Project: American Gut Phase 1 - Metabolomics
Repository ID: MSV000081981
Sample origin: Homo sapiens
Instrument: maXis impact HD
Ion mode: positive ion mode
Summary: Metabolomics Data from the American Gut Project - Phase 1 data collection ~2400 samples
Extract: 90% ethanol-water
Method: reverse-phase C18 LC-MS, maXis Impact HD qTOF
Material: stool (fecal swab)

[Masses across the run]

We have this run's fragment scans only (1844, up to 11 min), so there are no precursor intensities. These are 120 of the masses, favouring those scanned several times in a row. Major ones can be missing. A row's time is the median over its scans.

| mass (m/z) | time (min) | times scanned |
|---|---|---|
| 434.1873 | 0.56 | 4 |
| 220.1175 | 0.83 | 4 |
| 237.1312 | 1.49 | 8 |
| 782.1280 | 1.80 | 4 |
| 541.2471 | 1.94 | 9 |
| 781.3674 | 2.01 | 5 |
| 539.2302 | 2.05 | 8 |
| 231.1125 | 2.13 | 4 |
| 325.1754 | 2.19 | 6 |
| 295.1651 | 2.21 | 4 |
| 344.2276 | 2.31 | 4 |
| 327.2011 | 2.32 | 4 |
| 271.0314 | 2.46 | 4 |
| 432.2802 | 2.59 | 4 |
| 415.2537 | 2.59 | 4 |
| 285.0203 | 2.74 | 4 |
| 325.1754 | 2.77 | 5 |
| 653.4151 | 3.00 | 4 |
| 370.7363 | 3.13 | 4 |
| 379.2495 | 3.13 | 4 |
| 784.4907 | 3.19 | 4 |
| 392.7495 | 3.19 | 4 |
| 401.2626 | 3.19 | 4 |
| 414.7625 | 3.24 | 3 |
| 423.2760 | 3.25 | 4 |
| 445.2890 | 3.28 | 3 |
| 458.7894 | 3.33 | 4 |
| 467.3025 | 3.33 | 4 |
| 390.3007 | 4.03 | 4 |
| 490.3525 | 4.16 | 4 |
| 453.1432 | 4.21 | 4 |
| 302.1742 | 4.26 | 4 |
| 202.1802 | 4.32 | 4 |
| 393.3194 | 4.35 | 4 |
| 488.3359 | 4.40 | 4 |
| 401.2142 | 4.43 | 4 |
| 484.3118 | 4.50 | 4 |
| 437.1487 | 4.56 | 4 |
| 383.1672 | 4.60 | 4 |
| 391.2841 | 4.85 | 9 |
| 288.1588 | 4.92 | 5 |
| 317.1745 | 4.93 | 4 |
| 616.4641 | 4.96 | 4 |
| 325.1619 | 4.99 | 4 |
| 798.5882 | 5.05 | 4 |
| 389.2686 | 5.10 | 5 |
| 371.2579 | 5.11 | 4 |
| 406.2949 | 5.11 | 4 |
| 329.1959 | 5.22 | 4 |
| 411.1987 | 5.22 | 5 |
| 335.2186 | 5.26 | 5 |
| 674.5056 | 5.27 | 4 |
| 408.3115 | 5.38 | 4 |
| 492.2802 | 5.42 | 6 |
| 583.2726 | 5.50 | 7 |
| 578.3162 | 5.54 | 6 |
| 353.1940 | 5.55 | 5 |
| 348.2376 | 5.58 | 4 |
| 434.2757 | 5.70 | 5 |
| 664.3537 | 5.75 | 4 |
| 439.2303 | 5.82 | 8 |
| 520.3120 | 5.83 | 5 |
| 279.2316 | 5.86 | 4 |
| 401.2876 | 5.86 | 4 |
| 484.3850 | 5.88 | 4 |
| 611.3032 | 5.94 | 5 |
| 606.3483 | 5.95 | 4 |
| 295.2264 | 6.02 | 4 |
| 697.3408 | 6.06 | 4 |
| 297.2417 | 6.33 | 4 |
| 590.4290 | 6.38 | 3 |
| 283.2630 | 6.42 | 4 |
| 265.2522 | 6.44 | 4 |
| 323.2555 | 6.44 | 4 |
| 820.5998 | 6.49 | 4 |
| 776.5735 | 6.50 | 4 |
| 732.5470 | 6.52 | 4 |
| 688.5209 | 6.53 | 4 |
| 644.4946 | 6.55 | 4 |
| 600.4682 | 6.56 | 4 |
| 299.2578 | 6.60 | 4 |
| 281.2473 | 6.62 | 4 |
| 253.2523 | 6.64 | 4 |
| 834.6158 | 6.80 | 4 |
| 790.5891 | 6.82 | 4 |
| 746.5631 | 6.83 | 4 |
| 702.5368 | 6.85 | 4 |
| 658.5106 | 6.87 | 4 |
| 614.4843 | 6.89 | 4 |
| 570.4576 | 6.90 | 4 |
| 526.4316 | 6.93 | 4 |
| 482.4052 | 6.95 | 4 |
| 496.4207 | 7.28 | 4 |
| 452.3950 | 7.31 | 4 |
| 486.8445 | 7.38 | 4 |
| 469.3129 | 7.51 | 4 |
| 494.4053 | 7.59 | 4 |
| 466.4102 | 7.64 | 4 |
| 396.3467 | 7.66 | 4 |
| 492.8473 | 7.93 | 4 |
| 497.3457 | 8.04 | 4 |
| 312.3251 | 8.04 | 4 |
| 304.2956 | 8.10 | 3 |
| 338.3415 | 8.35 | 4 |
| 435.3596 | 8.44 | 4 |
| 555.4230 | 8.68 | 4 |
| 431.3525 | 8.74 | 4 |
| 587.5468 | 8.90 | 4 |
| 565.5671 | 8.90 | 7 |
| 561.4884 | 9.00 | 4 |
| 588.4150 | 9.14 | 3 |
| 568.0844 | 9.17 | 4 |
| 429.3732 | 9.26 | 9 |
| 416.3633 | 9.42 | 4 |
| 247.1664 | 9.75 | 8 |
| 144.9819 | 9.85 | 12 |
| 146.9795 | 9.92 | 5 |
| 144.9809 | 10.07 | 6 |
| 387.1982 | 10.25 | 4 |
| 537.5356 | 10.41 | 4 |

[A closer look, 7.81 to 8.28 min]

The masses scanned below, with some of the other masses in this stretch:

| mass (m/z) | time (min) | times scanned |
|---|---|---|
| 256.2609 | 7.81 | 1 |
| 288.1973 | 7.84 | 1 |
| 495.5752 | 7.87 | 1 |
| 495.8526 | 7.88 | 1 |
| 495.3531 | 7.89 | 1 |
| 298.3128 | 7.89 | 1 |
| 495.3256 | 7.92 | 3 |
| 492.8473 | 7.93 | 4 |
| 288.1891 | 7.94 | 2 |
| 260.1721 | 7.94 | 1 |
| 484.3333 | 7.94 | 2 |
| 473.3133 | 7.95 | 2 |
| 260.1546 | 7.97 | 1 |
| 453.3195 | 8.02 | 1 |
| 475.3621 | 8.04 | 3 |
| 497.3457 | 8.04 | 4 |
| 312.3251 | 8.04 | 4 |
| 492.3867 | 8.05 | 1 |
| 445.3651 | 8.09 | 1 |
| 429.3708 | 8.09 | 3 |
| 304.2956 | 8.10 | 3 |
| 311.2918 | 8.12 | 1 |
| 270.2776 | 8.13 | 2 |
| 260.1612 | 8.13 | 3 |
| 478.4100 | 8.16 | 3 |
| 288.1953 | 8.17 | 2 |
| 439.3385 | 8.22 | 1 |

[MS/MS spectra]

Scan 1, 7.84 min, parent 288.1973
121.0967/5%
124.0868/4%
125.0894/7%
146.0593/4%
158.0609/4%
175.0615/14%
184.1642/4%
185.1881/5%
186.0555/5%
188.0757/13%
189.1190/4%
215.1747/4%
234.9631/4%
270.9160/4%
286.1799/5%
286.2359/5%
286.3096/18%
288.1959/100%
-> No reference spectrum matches. Formula: undetermined.

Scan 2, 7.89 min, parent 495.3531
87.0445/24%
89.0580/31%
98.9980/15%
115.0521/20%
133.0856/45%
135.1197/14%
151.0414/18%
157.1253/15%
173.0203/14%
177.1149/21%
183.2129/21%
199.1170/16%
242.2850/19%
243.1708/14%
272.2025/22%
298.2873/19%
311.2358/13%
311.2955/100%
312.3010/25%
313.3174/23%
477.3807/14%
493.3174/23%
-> Best ion formula, uncertain: C24H52N2O6P+. This scan alone may not settle the call.

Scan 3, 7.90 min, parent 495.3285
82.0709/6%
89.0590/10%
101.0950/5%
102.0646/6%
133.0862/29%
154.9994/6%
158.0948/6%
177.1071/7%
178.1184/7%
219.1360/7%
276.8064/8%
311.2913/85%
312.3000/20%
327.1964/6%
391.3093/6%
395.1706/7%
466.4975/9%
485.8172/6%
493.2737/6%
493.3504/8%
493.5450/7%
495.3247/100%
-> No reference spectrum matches. Formula: undetermined. Low-mass fragments fit 89.0590 C4H9O2+.

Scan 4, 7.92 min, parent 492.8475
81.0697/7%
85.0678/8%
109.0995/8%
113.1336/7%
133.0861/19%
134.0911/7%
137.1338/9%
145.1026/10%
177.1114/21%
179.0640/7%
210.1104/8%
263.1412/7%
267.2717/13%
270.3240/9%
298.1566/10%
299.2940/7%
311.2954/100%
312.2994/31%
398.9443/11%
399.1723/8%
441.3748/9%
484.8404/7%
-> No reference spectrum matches. Formula: undetermined. Low-mass fragments fit 81.0697 C6H9+.

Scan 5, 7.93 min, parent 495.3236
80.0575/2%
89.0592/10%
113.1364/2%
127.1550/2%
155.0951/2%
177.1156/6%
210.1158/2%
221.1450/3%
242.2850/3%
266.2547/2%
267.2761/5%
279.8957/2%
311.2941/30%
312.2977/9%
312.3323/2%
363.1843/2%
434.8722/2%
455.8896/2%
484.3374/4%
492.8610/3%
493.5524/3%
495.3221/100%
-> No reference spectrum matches. Formula: undetermined. Low-mass fragments fit 89.0592 C4H9O2+. Possible markers: 89.0592 (polyethylene glycol unit).

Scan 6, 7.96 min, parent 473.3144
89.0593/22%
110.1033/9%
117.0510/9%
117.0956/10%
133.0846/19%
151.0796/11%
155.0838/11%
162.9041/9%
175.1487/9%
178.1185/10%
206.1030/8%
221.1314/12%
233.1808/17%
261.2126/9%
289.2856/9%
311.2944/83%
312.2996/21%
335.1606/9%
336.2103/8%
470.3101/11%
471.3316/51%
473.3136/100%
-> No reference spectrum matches. Formula: undetermined. Low-mass fragments fit 89.0593 C4H9O2+. Possible markers: 89.0593 (polyethylene glycol unit).

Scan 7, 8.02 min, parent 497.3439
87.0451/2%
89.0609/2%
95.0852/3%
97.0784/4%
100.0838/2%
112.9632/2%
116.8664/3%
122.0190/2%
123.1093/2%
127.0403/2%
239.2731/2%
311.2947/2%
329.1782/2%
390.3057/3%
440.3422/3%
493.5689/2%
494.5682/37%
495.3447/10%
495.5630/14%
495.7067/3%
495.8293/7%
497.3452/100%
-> Best ion formula, uncertain: C26H50NaO7+. This ion alone may not settle the call.

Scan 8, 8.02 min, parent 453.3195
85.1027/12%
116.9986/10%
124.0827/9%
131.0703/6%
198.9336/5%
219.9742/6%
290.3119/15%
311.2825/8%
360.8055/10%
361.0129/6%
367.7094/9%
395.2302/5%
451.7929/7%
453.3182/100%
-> Best ion formula, uncertain: C24H46NaO6+. This scan alone may not settle the call.

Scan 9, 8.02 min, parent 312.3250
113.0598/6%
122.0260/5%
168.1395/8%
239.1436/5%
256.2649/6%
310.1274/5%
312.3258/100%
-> Best ion formula, uncertain: C20H42NO+. This scan alone may not settle the call.

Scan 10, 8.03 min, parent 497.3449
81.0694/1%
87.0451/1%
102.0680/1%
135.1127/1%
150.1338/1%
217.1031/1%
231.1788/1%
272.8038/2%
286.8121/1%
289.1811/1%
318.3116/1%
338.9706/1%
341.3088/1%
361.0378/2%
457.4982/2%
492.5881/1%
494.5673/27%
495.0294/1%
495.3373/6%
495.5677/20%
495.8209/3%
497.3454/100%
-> Best ion formula, uncertain: C28H49O7+. This scan alone may not settle the call.

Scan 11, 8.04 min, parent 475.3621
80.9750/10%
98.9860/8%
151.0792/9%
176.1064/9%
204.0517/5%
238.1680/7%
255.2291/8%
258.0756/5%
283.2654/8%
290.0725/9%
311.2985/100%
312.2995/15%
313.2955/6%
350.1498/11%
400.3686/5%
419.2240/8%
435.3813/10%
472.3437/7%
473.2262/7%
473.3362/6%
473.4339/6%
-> Best ion formula, uncertain: C26H51O7+.

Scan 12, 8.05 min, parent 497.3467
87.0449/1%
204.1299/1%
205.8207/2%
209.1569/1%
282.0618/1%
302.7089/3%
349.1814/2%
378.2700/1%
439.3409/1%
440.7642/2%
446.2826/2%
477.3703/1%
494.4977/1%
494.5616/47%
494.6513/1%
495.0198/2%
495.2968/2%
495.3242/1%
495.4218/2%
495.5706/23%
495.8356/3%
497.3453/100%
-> Best ion formula, uncertain: C28H49O7+. This scan alone may not settle the call.

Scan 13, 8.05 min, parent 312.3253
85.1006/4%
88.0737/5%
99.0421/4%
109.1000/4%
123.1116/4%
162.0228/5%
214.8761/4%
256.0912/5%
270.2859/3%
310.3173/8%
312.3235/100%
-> The ion is C20H42NO+. This scan alone may not settle the call.

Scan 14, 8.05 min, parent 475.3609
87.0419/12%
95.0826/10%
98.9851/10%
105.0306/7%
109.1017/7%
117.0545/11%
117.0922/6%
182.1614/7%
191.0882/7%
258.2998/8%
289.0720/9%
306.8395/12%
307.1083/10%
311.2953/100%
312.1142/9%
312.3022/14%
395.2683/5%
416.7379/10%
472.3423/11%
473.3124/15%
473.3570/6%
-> Best ion formula, uncertain: C26H51O7+. This scan alone may not settle the call.

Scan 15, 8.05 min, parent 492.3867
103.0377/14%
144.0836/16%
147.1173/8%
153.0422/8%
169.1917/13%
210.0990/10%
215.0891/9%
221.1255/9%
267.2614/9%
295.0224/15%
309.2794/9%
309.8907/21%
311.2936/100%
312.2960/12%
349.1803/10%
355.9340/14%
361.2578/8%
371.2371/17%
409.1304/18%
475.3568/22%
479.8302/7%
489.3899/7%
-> Best ion formula, uncertain: C26H54NO7+. This scan alone may not settle the call.

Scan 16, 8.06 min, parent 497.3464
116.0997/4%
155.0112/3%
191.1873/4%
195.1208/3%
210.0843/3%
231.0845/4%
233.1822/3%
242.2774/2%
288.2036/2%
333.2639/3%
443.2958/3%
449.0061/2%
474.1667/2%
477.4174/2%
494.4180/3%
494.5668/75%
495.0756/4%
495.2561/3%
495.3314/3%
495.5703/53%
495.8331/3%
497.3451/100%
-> Best ion formula, uncertain: C28H49O7+. This scan alone may not settle the call. Much of the strong signal is not assigned to this ion.

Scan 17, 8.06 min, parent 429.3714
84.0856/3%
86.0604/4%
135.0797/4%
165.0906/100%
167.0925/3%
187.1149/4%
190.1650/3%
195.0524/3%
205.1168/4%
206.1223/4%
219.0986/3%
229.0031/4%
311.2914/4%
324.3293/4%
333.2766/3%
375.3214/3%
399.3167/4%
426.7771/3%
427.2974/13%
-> The ion is C29H49O2+. This scan alone may not settle the call.
Peak assignments:
  165.0906 C10H13O2+
  135.0797 C9H11O+

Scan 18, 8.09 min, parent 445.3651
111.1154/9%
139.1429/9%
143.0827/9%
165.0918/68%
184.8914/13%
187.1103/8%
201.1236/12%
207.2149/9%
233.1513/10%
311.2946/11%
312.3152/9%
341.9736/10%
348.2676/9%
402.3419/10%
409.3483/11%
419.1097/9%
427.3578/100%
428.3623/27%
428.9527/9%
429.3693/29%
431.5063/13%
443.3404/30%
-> The ion is C29H49O3+. This scan alone may not settle the call.

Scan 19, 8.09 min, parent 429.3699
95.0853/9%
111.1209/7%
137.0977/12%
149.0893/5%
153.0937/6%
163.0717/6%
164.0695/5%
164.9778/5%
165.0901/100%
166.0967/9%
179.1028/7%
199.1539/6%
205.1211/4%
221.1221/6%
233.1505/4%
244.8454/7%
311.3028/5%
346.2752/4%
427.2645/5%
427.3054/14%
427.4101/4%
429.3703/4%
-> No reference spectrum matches. Tentative formulas, best first: C24H49N2O4+, score 0.11. Low-mass fragments fit 166.0967 C8H12N3O+, 95.0853 C7H11+.

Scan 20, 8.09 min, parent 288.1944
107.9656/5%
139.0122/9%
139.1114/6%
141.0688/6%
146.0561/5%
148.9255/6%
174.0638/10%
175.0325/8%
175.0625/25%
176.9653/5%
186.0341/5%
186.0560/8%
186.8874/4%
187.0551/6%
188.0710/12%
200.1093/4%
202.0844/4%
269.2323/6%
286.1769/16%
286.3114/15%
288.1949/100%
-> Best ion formula, uncertain: C18H26NO2+. This scan alone may not settle the call.

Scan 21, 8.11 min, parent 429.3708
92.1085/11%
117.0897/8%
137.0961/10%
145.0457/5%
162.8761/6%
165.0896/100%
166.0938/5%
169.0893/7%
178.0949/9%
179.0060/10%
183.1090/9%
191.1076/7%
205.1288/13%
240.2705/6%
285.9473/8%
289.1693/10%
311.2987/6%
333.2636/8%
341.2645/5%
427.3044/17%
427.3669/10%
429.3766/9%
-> The ion is C29H49O2+. This scan alone may not settle the call.
Peak assignments:
  429.3766 C29H49O2+ (precursor)
  165.0896 C10H13O2+
  137.0961 C9H13O+

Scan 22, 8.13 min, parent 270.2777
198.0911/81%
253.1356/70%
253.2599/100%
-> The ion is C17H36NO+. This scan alone may not settle the call.

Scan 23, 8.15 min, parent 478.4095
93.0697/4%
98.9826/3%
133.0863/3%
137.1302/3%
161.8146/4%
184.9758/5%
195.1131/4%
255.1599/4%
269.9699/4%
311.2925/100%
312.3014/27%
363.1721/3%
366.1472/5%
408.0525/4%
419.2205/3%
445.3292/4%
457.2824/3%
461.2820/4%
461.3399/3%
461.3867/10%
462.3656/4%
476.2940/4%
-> The ion is C26H56NO6+. Much of the strong signal is not assigned to this ion.

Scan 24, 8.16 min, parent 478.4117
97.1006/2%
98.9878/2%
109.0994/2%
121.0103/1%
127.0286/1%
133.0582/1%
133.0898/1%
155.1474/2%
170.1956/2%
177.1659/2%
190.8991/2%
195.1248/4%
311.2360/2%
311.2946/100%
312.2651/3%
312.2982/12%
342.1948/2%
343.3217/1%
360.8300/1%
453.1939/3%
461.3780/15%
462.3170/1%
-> The ion is C26H56NO6+. Much of the strong signal is not assigned to this ion.

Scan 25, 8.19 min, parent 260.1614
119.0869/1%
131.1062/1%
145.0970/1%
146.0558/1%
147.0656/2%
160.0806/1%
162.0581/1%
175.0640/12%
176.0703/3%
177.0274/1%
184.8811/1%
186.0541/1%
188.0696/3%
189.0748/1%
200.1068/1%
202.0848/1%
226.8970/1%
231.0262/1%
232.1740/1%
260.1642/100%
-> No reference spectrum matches. Formula: undetermined. Low-mass fragments fit 145.0970 C6H13N2O2+, 131.1062 C7H15O2+.

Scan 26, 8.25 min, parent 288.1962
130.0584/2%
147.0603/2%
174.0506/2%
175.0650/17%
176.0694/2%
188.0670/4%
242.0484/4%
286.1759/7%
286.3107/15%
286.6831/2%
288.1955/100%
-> Best ion formula, uncertain: C18H26NO2+.

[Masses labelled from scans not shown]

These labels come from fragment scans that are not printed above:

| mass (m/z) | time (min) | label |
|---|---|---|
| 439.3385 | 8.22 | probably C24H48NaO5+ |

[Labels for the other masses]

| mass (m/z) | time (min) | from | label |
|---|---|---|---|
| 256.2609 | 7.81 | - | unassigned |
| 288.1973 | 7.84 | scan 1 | unassigned |
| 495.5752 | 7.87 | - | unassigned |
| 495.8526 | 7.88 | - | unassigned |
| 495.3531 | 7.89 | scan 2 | tentatively C24H52N2O6P+ |
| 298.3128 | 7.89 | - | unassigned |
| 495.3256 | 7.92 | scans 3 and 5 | unassigned |
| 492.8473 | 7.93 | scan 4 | unassigned |
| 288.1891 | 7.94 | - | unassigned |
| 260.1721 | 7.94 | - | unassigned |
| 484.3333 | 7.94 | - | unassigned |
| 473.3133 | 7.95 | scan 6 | unassigned |
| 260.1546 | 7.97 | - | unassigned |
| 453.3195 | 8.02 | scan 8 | tentatively C24H46NaO6+ |
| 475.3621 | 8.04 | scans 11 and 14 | tentatively C26H51O7+ |
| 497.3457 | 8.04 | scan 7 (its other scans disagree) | tentatively C26H50NaO7+ |
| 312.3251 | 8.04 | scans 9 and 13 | tentatively C20H42NO+ |
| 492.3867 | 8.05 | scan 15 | tentatively C26H54NO7+ |
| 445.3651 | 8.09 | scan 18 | probably C29H49O3+ |
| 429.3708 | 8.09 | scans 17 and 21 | probably C29H49O2+ |
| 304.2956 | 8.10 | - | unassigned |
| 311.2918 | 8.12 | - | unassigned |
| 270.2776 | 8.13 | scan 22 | probably C17H36NO+ |
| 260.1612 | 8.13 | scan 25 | unassigned |
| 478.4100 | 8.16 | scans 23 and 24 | probably C26H56NO6+ (the spectrum may be mixed) |
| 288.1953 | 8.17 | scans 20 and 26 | tentatively C18H26NO2+ |